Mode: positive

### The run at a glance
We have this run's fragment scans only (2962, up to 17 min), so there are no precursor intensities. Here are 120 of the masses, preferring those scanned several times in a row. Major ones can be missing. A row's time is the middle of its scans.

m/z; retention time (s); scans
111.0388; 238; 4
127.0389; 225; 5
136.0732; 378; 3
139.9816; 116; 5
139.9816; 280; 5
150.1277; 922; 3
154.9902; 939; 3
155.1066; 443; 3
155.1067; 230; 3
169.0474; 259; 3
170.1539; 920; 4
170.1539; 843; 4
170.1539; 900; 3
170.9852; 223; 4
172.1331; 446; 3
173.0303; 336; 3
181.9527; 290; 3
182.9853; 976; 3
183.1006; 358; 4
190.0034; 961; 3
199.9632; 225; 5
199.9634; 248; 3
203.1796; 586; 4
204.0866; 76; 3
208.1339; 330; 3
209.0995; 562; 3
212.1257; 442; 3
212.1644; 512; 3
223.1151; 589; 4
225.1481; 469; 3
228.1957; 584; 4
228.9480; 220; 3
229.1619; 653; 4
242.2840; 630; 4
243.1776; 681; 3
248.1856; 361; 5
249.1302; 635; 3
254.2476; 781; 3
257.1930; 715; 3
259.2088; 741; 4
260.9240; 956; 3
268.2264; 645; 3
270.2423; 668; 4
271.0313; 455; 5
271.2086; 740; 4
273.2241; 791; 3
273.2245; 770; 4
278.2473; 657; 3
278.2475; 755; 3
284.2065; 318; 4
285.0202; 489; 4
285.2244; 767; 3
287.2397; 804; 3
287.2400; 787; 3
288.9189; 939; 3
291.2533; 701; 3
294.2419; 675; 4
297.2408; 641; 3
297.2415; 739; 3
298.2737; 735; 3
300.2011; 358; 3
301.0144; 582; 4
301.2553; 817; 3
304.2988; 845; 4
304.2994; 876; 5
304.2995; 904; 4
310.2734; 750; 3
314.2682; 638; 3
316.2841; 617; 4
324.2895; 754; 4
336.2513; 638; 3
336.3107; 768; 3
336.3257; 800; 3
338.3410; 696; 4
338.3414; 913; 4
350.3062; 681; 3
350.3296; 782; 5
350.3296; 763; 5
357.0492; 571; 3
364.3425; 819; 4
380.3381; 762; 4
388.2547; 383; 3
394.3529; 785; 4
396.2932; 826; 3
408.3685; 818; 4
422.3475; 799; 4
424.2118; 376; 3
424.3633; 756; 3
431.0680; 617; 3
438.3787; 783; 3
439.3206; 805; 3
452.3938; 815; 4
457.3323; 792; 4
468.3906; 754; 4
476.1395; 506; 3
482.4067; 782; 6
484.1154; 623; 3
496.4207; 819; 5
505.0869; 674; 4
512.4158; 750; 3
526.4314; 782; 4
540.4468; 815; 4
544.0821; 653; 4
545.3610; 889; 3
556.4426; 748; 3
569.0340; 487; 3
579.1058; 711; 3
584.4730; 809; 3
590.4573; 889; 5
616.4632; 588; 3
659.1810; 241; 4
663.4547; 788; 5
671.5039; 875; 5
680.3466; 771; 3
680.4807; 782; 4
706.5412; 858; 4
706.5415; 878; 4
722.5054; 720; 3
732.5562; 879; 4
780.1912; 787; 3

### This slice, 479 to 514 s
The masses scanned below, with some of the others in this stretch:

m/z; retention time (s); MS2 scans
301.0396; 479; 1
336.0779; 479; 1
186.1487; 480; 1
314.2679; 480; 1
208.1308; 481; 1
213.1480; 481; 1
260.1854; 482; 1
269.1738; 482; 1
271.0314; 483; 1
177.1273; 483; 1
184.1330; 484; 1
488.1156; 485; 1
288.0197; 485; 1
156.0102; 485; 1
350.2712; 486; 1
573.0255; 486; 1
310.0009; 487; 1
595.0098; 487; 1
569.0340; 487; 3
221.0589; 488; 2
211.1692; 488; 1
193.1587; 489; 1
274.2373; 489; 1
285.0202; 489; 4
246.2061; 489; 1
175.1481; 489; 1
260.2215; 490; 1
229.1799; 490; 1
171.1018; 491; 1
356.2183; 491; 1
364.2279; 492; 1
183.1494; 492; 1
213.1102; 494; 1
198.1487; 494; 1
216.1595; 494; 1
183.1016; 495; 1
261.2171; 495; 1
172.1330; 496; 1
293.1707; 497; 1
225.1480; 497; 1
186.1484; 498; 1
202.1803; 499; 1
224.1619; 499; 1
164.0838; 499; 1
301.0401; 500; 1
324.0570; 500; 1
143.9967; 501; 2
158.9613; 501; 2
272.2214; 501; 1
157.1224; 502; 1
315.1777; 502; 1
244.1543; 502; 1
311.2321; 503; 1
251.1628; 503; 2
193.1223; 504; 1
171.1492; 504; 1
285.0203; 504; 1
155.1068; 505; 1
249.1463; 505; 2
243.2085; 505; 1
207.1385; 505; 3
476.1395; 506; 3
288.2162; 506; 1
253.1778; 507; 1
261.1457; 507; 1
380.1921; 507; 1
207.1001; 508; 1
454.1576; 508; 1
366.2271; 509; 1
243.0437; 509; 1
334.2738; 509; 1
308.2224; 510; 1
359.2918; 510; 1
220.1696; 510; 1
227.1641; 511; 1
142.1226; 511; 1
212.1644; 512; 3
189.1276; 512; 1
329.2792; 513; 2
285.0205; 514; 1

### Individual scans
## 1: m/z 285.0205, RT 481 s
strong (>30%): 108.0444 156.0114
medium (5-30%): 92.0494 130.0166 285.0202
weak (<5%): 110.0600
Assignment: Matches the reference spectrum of Sulfachloropyridazine. Formula C10H9ClN4O2S, ion [M+H]+, structure Nc1ccc(S(=O)(=O)Nc2ccc(Cl)nn2)cc1.
Peak formulas, by exact mass: 92.0494: C6H6N+ (piece *c1ccc(N)cc1) | 108.0444: C6H6NO+ | 110.0600: C6H8NO+ | 130.0166: C4H5ClN3+ (piece *Nc1ccc(Cl)nn1) | 156.0114: C6H6NO2S+ (piece *S(=O)(=O)c1ccc(N)cc1) | 285.0202: C10H10ClN4O2S+ (precursor)

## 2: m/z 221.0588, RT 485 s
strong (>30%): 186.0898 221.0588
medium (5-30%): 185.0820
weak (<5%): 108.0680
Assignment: C10H10ClN4+; most likely C10H9ClN4 as [M+H]+. No structure assigned. Estimated probability 0.98.
Peak formulas, by exact mass: 108.0680: C6H8N2+• | 185.0820: C10H9N4+ (loss of HCl) | 186.0898: C10H10N4+• | 221.0588: C10H10ClN4+ (precursor)
Ranked candidates for C10H9ClN4 [M+H]+: 4-N-(6-chloropyridazin-3-yl)benzene-1,4-diamine, Nc1ccc(Nc2ccc(Cl)nn2)cc1: 0.15 | 4-N-(5-chloropyrimidin-2-yl)benzene-1,4-diamine, Nc1ccc(Nc2ncc(Cl)cn2)cc1: 0.04 | Nc1ccc(Nc2nccc(Cl)n2)cc1 (in silico): 0.03 | other: 0.78

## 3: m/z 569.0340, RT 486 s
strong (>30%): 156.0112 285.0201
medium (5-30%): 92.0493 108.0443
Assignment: Elutes with scan 1, and the two masses fit one molecule, C10H9ClN4O2S, as [M+H]+ there and [2M+H]+ here. So this ion is probably C20H19Cl2N8O4S2+.
Peak formulas, by exact mass: 92.0493: C6H6N+ | 108.0443: C6H6NO+

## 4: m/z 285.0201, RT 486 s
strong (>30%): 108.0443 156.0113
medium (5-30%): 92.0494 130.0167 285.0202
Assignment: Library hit: Sulfachloropyridazine; C10H9ClN4O2S; [M+H]+; Nc1ccc(S(=O)(=O)Nc2ccc(Cl)nn2)cc1.
Peak formulas, by exact mass: 92.0494: C6H6N+ (piece *c1ccc(N)cc1) | 108.0443: C6H6NO+ | 130.0167: C4H5ClN3+ (piece *Nc1ccc(Cl)nn1) | 156.0113: C6H6NO2S+ (piece *S(=O)(=O)c1ccc(N)cc1) | 285.0202: C10H10ClN4O2S+ (precursor)

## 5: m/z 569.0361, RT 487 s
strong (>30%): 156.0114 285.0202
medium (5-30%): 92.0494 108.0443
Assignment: Appears at about the same time as scan 1, and together they fit one molecule, C10H9ClN4O2S, as [M+H]+ there and [2M+H]+ here. So this ion is probably C20H19Cl2N8O4S2+.
Peak formulas, by exact mass: 92.0494: C6H6N+ | 108.0443: C6H6NO+

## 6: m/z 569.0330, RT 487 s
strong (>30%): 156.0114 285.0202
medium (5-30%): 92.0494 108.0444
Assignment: Comes out with scan 1, and together they fit one molecule, C10H9ClN4O2S, as [M+H]+ there and [2M+H]+ here. So this ion is probably C20H19Cl2N8O4S2+.
Peak formulas, by exact mass: 92.0494: C6H6N+ | 108.0444: C6H6NO+

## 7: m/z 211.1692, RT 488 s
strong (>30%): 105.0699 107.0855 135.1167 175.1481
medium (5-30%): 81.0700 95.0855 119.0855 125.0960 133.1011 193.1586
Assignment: Ion formula C13H23O2+; adduct and structure open. Estimated probability 1.00.
Peak formulas, by exact mass: 81.0700: C6H9+ | 95.0855: C7H11+ | 105.0699: C8H9+ | 107.0855: C8H11+ | 125.0960: C8H13O+ (loss of C5H10O) | 133.1011: C10H13+ | 135.1167: C10H15+ (loss of C3H8O2) | 175.1481: C13H19+ (loss of 2 H2O) | 193.1586: C13H21O+ (loss of H2O)

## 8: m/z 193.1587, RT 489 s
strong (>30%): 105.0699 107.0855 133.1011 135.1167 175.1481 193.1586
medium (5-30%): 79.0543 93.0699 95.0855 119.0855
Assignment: Ion formula C13H21O+; adduct and structure open. Estimated probability 1.00.
Peak formulas, by exact mass: 79.0543: C6H7+ | 93.0699: C7H9+ | 95.0855: C7H11+ (loss of C6H10O) | 105.0699: C8H9+ (loss of C5H12O) | 107.0855: C8H11+ (loss of C5H10O) | 119.0855: C9H11+ (loss of C4H10O) | 133.1011: C10H13+ (loss of C3H8O) | 135.1167: C10H15+ (loss of C3H6O) | 175.1481: C13H19+ (loss of H2O) | 193.1586: C13H21O+ (precursor)

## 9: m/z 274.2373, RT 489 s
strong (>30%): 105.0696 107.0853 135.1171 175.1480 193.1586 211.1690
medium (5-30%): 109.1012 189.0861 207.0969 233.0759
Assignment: C15H32NO3+; most likely C15H28O3 as [M+NH4]+. No structure assigned. Estimated probability 0.73.
Peak formulas, by exact mass: 105.0696: C8H9+ | 107.0853: C8H11+ | 109.1012: C8H13+ | 135.1171: C10H15+ | 175.1480: C13H19+ | 193.1586: C13H21O+ | 211.1690: C13H23O2+

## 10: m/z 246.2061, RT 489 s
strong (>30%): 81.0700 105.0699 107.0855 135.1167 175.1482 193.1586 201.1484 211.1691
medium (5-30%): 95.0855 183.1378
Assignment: Ion formula C13H28NO3+; adduct and structure open. Estimated probability 1.00.
Peak formulas, by exact mass: 81.0700: C6H9+ | 95.0855: C7H11+ | 105.0699: C8H9+ | 107.0855: C8H11+ | 135.1167: C10H15+ | 175.1482: C13H19+ | 183.1378: C11H19O2+ | 193.1586: C13H21O+ (loss of 2 H2O + NH3) | 201.1484: C11H21O3+ (loss of C2H7N) | 211.1691: C13H23O2+ (loss of H2O + NH3)

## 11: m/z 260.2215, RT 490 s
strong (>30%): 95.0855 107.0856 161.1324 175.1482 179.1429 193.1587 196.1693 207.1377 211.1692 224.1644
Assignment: Ion formula probably C14H30NO3+. Estimated probability 0.61.
Peak formulas, by exact mass: 95.0855: C7H11+ | 107.0856: C8H11+ | 161.1324: C12H17+ | 175.1482: C13H19+ | 179.1429: C12H19O+ | 193.1587: C13H21O+ | 196.1693: C12H22NO+ | 211.1692: C13H23O2+

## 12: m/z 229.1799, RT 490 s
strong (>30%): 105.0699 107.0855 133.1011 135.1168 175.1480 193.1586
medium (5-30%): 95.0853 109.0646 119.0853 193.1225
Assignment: C13H25O3+; most likely C13H24O3 as [M+H]+. No structure assigned. Estimated probability 0.97.
Peak formulas, by exact mass: 95.0853: C7H11+ | 105.0699: C8H9+ | 107.0855: C8H11+ | 109.0646: C7H9O+ | 119.0853: C9H11+ | 133.1011: C10H13+ | 135.1168: C10H15+ | 175.1480: C13H19+ (loss of 3 H2O) | 193.1586: C13H21O+ (loss of 2 H2O)

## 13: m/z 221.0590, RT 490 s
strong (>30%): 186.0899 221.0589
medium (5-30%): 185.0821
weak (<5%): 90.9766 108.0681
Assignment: C10H10ClN4+; most likely C10H9ClN4 as [M+H]+. No structure assigned. Estimated probability 0.97.
Peak formulas, by exact mass: 108.0681: C6H8N2+• | 185.0821: C10H9N4+ (loss of HCl) | 186.0899: C10H10N4+• | 221.0589: C10H10ClN4+ (precursor)
Ranked candidates for C10H9ClN4 [M+H]+: 4-N-(6-chloropyridazin-3-yl)benzene-1,4-diamine, Nc1ccc(Nc2ccc(Cl)nn2)cc1: 0.15 | 4-N-(5-chloropyrimidin-2-yl)benzene-1,4-diamine, Nc1ccc(Nc2ncc(Cl)cn2)cc1: 0.04 | Nc1ccc(Nc2nccc(Cl)n2)cc1 (in silico): 0.03 | other: 0.78

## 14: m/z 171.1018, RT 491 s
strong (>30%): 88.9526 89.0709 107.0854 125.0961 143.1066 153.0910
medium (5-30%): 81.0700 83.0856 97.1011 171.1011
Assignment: C9H15O3+; most likely C9H14O3 as [M+H]+. No structure assigned. Estimated probability 0.87.
Peak formulas, by exact mass: 81.0700: C6H9+ (loss of C3H6O3) | 83.0856: C6H11+ (loss of C3H4O3) | 97.1011: C7H13+ (loss of C2H2O3) | 107.0854: C8H11+ (loss of CH2O2 + H2O) | 125.0961: C8H13O+ (loss of CH2O2) | 143.1066: C8H15O2+ (loss of CO) | 153.0910: C9H13O2+ (loss of H2O) | 171.1011: C9H15O3+ (precursor)
Ranked candidates for C9H14O3 [M+H]+: 3-butyl-5-hydroxy-5-methylfuran-2-one, CCCCC1=CC(C)(O)OC1=O: 0.11 | 4-butyl-3-hydroxy-2-methyl-2H-furan-5-one, CCCCC1=C(O)C(C)OC1=O: 0.04 | 5-pentanoyloxolan-2-one, CCCCC(=O)C1CCC(=O)O1: 0.04 | other: 0.81

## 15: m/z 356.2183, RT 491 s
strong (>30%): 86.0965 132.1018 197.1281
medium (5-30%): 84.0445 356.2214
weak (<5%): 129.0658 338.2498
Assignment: Ion formula C17H30N3O5+; adduct and structure open. Estimated probability 1.00.
Peak formulas, by exact mass: 84.0445: C4H6NO+ | 86.0965: C5H12N+ | 129.0658: C5H9N2O2+ | 132.1018: C6H14NO2+ | 197.1281: C10H17N2O2+ | 356.2214: C17H30N3O5+ (precursor)

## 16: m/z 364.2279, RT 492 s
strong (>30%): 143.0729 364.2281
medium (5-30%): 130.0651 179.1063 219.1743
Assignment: Ion formula C24H30NO2+; adduct and structure open. Estimated probability 0.99.
Peak formulas, by exact mass: 130.0651: C9H8N+ | 143.0729: C10H9N+• | 179.1063: C11H15O2+ | 219.1743: C15H23O+ | 364.2281: C24H30NO2+ (precursor)

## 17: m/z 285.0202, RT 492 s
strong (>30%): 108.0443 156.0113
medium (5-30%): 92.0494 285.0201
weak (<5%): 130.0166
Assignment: Sulfachloropyridazine, C10H9ClN4O2S, [M+H]+, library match (level 2). SMILES Nc1ccc(S(=O)(=O)Nc2ccc(Cl)nn2)cc1.
Peak formulas, by exact mass: 92.0494: C6H6N+ (piece *c1ccc(N)cc1) | 108.0443: C6H6NO+ | 130.0166: C4H5ClN3+ (piece *Nc1ccc(Cl)nn1) | 156.0113: C6H6NO2S+ (piece *S(=O)(=O)c1ccc(N)cc1) | 285.0201: C10H10ClN4O2S+ (precursor)

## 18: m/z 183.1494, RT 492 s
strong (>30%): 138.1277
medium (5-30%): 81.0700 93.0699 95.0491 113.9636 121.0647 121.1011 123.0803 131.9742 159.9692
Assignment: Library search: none. Formula candidates: C10H19N2O+, score 0.81. Assuming C10H19N2O+: fragments: 138.1277 C9H16N+, 123.0803 C8H11O+, 121.1011 C9H13+, 95.0491 C6H7O+, 93.0699 C7H9+, 81.0700 C6H9+. Precursor loses CH3NO to 138.1277.

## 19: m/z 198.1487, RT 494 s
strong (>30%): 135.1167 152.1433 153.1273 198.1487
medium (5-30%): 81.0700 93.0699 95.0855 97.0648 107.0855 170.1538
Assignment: Ion formula C11H20NO2+; adduct and structure open. Estimated probability 1.00.
Peak formulas, by exact mass: 81.0700: C6H9+ | 93.0699: C7H9+ | 95.0855: C7H11+ | 97.0648: C6H9O+ | 107.0855: C8H11+ (loss of C3H9NO2) | 135.1167: C10H15+ (loss of CH5NO2) | 152.1433: C10H18N+ (loss of CH2O2) | 153.1273: C10H17O+ (loss of CH3NO) | 170.1538: C10H20NO+ (loss of CO) | 198.1487: C11H20NO2+ (precursor)

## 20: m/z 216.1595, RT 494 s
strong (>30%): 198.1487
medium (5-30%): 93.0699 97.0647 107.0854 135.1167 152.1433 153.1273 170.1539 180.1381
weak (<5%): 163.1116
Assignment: C11H22NO3+; most likely C11H21NO3 as [M+H]+. No structure assigned. Estimated probability 1.00.
Peak formulas, by exact mass: 93.0699: C7H9+ | 97.0647: C6H9O+ | 107.0854: C8H11+ | 135.1167: C10H15+ | 152.1433: C10H18N+ (loss of CH2O2 + H2O) | 153.1273: C10H17O+ (loss of CH5NO2) | 163.1116: C11H15O+ (loss of 2 H2O + NH3) | 170.1539: C10H20NO+ (loss of CH2O2) | 180.1381: C11H18NO+ (loss of 2 H2O) | 198.1487: C11H20NO2+ (loss of H2O)
Ranked candidates for C11H21NO3 [M+H]+: 11-amino-11-oxoundecanoic acid, NC(=O)CCCCCCCCCC(=O)O (in silico): 0.19 | 11-amino-2-oxoundecanoic acid, NCCCCCCCCCC(=O)C(=O)O: 0.03 | other: 0.78

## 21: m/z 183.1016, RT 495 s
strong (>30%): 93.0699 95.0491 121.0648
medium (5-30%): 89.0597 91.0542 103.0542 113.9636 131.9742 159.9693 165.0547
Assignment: Tentatively 2-(2-phenoxyethoxy)ethanol, OCCOCCOc1ccccc1 (C10H14O3, [M+H]+). Estimated probability 0.67.
Peak formulas, by exact mass: 89.0597: C4H9O2+ (loss of C6H6O) | 91.0542: C7H7+ (loss of C3H8O3) | 93.0699: C7H9+ (loss of C3H6O3) | 95.0491: C6H7O+ (loss of C4H8O2) | 103.0542: C8H7+ | 121.0648: C8H9O+ (loss of C2H6O2)
Ranked candidates for C10H14O3 [M+H]+: 2-(2-phenoxyethoxy)ethanol, OCCOCCOc1ccccc1: 0.67 | other: 0.33

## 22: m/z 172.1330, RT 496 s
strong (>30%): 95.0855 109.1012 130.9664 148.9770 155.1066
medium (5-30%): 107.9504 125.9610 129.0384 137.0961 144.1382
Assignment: C9H18NO2+; most likely C9H14O2 as [M+NH4]+. No structure assigned. Much of the strong signal is not assigned to this ion.

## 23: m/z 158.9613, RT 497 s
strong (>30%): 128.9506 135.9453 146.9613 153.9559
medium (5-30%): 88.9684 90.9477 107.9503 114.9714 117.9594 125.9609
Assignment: Reads as salt cluster ion. Estimated probability 0.80.

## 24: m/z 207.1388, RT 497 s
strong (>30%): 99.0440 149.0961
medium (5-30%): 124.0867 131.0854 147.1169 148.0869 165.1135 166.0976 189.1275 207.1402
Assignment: Ion formula C13H19O2+; adduct and structure open. Estimated probability 0.99.
Peak formulas, by exact mass: 99.0440: C5H7O2+ | 131.0854: C10H11+ (loss of C3H8O2) | 147.1169: C11H15+ (loss of C2H4O2) | 149.0961: C10H13O+ (loss of C3H6O) | 189.1275: C13H17O+ (loss of H2O) | 207.1402: C13H19O2+ (precursor)

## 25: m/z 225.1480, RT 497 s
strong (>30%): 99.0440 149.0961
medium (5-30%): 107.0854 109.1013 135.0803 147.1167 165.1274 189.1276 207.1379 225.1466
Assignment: C13H21O3+; most likely C13H20O3 as [M+H]+. No structure assigned. Estimated probability 0.89.
Peak formulas, by exact mass: 99.0440: C5H7O2+ | 107.0854: C8H11+ | 109.1013: C8H13+ | 135.0803: C9H11O+ (loss of C4H10O2) | 147.1167: C11H15+ (loss of C2H6O3) | 149.0961: C10H13O+ (loss of C3H8O2) | 165.1274: C11H17O+ (loss of C2H4O2) | 189.1276: C13H17O+ (loss of 2 H2O) | 207.1379: C13H19O2+ (loss of H2O) | 225.1466: C13H21O3+ (precursor)

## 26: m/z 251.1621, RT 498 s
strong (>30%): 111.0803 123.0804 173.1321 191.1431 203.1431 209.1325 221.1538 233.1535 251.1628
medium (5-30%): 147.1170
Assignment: Ion formula probably C13H24NaO3+. Another ion of the same compound would help confirm this. Estimated probability 0.61.
Peak formulas, by exact mass: 111.0803: C7H11O+ | 123.0804: C8H11O+ | 147.1170: C11H15+ | 173.1321: C13H17+ | 191.1431: C13H19O+ | 251.1628: C13H24NaO3+ (precursor)

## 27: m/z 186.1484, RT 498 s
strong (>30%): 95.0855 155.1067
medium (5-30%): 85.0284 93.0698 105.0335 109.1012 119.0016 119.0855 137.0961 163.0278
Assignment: Ion formula C10H20NO2+; adduct and structure open. Estimated probability 1.00.
Peak formulas, by exact mass: 85.0284: C4H5O2+ | 93.0698: C7H9+ | 95.0855: C7H11+ (loss of C3H9NO2) | 109.1012: C8H13+ (loss of C2H7NO2) | 119.0855: C9H11+ | 137.0961: C9H13O+ | 155.1067: C9H15O2+ (loss of CH5N)

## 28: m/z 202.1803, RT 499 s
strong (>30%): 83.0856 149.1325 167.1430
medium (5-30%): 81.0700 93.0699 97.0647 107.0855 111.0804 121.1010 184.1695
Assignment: Ion formula C11H24NO2+; adduct and structure open. Estimated probability 1.00.
Peak formulas, by exact mass: 81.0700: C6H9+ | 83.0856: C6H11+ | 93.0699: C7H9+ | 97.0647: C6H9O+ | 107.0855: C8H11+ | 111.0804: C7H11O+ | 121.1010: C9H13+ | 149.1325: C11H17+ (loss of 2 H2O + NH3) | 167.1430: C11H19O+ (loss of H2O + NH3) | 184.1695: C11H22NO+ (loss of H2O)

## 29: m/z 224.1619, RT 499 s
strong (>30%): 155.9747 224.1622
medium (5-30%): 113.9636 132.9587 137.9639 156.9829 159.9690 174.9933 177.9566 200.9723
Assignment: Ion formula C11H23NNaO2+; adduct and structure open. Another ion of the same compound would help confirm this. Much of the strong signal is not assigned to this ion.

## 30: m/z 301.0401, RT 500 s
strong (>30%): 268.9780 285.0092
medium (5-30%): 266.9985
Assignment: Reads as siloxane background ion. Estimated probability 0.95.

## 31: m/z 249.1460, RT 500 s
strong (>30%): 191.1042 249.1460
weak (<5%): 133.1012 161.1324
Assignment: C13H22NaO3+; most likely C13H22O3 as [M+Na]+. No structure assigned. Estimated probability 0.81.
Peak formulas, by exact mass: 133.1012: C10H13+ | 161.1324: C12H17+ | 191.1042: C10H16NaO2+ (loss of C3H6O) | 249.1460: C13H22NaO3+ (precursor)

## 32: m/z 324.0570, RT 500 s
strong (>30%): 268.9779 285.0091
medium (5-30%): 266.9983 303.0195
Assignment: Reads as siloxane background ion. Estimated probability 0.95.

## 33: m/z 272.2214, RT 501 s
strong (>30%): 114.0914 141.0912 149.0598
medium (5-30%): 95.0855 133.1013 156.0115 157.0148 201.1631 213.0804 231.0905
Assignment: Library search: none. Formula candidates: C15H30NO3+, score 0.39. By mass alone: 95.0855 C7H11+.

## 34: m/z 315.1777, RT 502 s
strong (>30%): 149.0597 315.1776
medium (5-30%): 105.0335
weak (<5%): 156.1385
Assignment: C14H28NaO6+; most likely C14H28O6 as [M+Na]+. No structure assigned. Another ion of the same compound would help confirm this. Estimated probability 0.74.
Peak formulas, by exact mass: 105.0335: C7H5O+ | 149.0597: C9H9O2+ | 315.1776: C14H28NaO6+ (precursor)

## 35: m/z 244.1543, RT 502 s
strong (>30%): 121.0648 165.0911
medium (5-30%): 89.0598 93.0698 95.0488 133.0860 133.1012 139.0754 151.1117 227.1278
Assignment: Ion formula C12H22NO4+; adduct and structure open. Estimated probability 0.99.
Peak formulas, by exact mass: 89.0598: C4H9O2+ | 93.0698: C7H9+ | 95.0488: C6H7O+ | 121.0648: C8H9O+ | 133.0860: C6H13O3+ | 133.1012: C10H13+ | 139.0754: C8H11O2+ | 151.1117: C10H15O+ (loss of C2H7NO3) | 165.0911: C10H13O2+ | 227.1278: C12H19O4+ (loss of NH3)

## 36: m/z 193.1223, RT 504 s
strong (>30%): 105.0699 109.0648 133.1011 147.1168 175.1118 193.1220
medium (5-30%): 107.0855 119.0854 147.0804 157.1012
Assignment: Ion formula C12H17O2+; adduct and structure open. Estimated probability 1.00.
Peak formulas, by exact mass: 105.0699: C8H9+ (loss of C4H8O2) | 107.0855: C8H11+ (loss of C4H6O2) | 109.0648: C7H9O+ (loss of C5H8O) | 119.0854: C9H11+ (loss of C3H6O2) | 133.1011: C10H13+ (loss of C2H4O2) | 147.0804: C10H11O+ (loss of C2H6O) | 147.1168: C11H15+ (loss of CH2O2) | 157.1012: C12H13+ (loss of 2 H2O) | 175.1118: C12H15O+ (loss of H2O) | 193.1220: C12H17O2+ (precursor)

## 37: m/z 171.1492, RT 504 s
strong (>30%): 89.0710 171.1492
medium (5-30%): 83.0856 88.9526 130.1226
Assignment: Ion formula C9H19N2O+; adduct and structure open. Estimated probability 1.00.
Peak formulas, by exact mass: 83.0856: C6H11+ (loss of C3H8N2O) | 89.0710: C3H9N2O+ (loss of C6H10) | 130.1226: C7H16NO+ (loss of C2H3N) | 171.1492: C9H19N2O+ (precursor)

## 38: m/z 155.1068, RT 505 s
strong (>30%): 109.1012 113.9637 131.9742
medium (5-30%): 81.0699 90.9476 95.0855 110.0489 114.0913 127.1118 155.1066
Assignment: Ion formula C9H15O2+; adduct and structure open. May be an in-source fragment. Much of the strong signal is not assigned to this ion.

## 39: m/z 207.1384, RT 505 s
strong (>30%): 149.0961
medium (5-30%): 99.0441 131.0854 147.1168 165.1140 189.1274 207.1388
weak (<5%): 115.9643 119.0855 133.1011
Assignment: Ion formula C13H19O2+; adduct and structure open. May be an in-source fragment. Estimated probability 0.99.
Peak formulas, by exact mass: 99.0441: C5H7O2+ | 119.0855: C9H11+ (loss of C4H8O2) | 131.0854: C10H11+ (loss of C3H8O2) | 133.1011: C10H13+ (loss of C3H6O2) | 147.1168: C11H15+ (loss of C2H4O2) | 149.0961: C10H13O+ (loss of C3H6O) | 189.1274: C13H17O+ (loss of H2O) | 207.1388: C13H19O2+ (precursor)

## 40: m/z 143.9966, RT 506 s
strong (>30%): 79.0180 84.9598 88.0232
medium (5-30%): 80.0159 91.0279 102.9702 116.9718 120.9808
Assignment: Likely calcium adduct ion: CaC3H6NO3+. Estimated probability 0.58.

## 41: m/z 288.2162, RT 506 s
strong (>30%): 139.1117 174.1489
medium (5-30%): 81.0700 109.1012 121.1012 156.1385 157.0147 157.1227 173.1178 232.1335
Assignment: Ion formula C15H30NO4+; adduct and structure open. Estimated probability 0.99.
Peak formulas, by exact mass: 81.0700: C6H9+ | 109.1012: C8H13+ | 121.1012: C9H13+ | 139.1117: C9H15O+ | 156.1385: C9H18NO+ | 157.1227: C9H17O2+ | 173.1178: C9H17O3+ | 174.1489: C9H20NO2+

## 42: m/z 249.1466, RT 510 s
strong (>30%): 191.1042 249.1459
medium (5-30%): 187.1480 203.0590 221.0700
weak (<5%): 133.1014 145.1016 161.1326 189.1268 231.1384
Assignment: C13H22NaO3+; most likely C13H22O3 as [M+Na]+. No structure assigned. Estimated probability 0.78.
Peak formulas, by exact mass: 133.1014: C10H13+ | 145.1016: C11H13+ | 161.1326: C12H17+ | 189.1268: C13H17O+ | 191.1042: C10H16NaO2+ (loss of C3H6O) | 249.1459: C13H22NaO3+ (precursor)

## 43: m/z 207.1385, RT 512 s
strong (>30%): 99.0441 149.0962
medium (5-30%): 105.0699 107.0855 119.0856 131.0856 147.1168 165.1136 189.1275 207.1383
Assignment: Ion formula C13H19O2+; adduct and structure open. Estimated probability 0.99.
Peak formulas, by exact mass: 99.0441: C5H7O2+ | 105.0699: C8H9+ | 107.0855: C8H11+ | 119.0856: C9H11+ (loss of C4H8O2) | 131.0856: C10H11+ (loss of C3H8O2) | 147.1168: C11H15+ (loss of C2H4O2) | 149.0962: C10H13O+ (loss of C3H6O) | 189.1275: C13H17O+ (loss of H2O) | 207.1383: C13H19O2+ (precursor)

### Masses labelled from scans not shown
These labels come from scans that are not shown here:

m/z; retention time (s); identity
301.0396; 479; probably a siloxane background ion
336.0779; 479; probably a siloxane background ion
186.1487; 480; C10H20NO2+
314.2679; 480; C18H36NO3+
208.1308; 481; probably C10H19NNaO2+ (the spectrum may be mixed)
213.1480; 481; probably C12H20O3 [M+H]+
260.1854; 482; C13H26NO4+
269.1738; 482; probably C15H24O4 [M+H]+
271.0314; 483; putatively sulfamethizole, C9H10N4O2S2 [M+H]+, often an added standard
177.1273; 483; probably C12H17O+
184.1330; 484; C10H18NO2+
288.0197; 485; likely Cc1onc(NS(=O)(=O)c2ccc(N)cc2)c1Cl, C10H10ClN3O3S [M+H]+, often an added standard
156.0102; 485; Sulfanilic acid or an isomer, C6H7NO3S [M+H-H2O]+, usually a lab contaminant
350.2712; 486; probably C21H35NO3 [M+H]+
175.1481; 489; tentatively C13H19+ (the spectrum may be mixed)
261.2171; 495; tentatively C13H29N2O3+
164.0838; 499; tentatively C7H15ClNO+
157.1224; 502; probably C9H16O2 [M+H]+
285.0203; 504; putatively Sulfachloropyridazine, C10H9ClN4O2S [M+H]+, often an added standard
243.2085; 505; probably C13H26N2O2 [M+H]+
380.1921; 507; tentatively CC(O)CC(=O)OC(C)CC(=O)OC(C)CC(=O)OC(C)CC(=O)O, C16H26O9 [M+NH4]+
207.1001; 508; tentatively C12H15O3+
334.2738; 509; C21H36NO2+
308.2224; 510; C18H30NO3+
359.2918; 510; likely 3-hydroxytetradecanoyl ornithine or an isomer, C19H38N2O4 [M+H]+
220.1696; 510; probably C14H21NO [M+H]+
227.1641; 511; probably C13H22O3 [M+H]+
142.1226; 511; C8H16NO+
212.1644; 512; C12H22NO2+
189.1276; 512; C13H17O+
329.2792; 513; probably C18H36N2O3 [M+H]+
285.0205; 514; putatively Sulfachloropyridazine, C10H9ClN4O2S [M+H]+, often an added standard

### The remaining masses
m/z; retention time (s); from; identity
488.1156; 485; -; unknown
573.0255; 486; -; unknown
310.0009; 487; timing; probably [M+Na]+ of the molecule that gives 288.0197 (likely Cc1onc(NS(=O)(=O)c2ccc(N)cc2)c1Cl), often an added standard
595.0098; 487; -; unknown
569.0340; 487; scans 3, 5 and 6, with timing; probably [2M+H]+ of the molecule that gives 285.0202 (putatively Sulfachloropyridazine), often an added standard
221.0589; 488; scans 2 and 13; probably C10H9ClN4 [M+H]+
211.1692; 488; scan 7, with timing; probably [M+H-H2O]+ of the molecule that gives 229.1799 (C13H24O3)
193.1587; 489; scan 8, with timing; probably [M+H-2H2O]+ of the molecule that gives 229.1799 (C13H24O3)
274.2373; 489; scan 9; probably C15H28O3 [M+NH4]+
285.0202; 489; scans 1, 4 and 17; putatively Sulfachloropyridazine, C10H9ClN4O2S [M+H]+, often an added standard
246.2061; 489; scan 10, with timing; probably [M+NH4]+ of the molecule that gives 229.1799 (C13H24O3)
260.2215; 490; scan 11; tentatively C14H30NO3+
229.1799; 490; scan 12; probably C13H24O3 [M+H]+
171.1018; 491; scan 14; probably C9H14O3 [M+H]+
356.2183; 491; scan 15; C17H30N3O5+
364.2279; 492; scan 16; C24H30NO2+
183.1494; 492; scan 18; unknown
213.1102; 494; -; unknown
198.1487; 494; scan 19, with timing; probably [M+H-H2O]+ of the molecule that gives 216.1595 (C11H21NO3)
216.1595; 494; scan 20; probably C11H21NO3 [M+H]+
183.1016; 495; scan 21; tentatively 2-(2-phenoxyethoxy)ethanol, C10H14O3 [M+H]+, usually a lab contaminant
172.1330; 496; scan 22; probably C9H14O2 [M+NH4]+ (the spectrum may be mixed)
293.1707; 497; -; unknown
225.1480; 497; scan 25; probably C13H20O3 [M+H]+
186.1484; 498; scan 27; C10H20NO2+
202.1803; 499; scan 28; C11H24NO2+
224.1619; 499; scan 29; probably C11H23NNaO2+ (the spectrum may be mixed)
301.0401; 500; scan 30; probably a siloxane background ion
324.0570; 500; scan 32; probably a siloxane background ion
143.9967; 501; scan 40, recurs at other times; probably a calcium adduct ion (perhaps background, or a peak's tail)
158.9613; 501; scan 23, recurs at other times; probably a salt cluster ion (perhaps background, or a peak's tail)
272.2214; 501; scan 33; unknown
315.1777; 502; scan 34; probably C14H28O6 [M+Na]+
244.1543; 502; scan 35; C12H22NO4+
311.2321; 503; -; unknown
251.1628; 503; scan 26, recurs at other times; tentatively C13H24NaO3+ (perhaps background, or a peak's tail)
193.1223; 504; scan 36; C12H17O2+
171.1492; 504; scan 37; C9H19N2O+
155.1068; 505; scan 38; probably C9H15O2+ (the spectrum may be mixed)
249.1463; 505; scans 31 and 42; probably C13H22O3 [M+Na]+
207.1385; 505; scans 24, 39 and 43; C13H19O2+
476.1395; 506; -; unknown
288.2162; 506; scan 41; C15H30NO4+
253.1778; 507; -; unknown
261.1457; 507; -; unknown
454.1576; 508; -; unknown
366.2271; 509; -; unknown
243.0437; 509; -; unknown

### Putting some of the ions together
- At 485 s, 2 masses probably come from one molecule, likely Cc1onc(NS(=O)(=O)c2ccc(N)cc2)c1Cl (C10H10ClN3O3S), often an added standard: 288.0197 [M+H]+ and 310.0009 [M+Na]+.
- At 489 s, 2 masses probably come from one molecule, putatively Sulfachloropyridazine (C10H9ClN4O2S), often an added standard: 285.0202 [M+H]+ and 569.0340 [2M+H]+.
- At 490 s, 4 masses probably come from one molecule, C13H24O3: 229.1799 [M+H]+, 246.2061 [M+NH4]+, 211.1692 [M+H-H2O]+ and 193.1587 [M+H-2H2O]+.
- At 494 s, 2 masses probably come from one molecule, C11H21NO3: 216.1595 [M+H]+ and 198.1487 [M+H-H2O]+.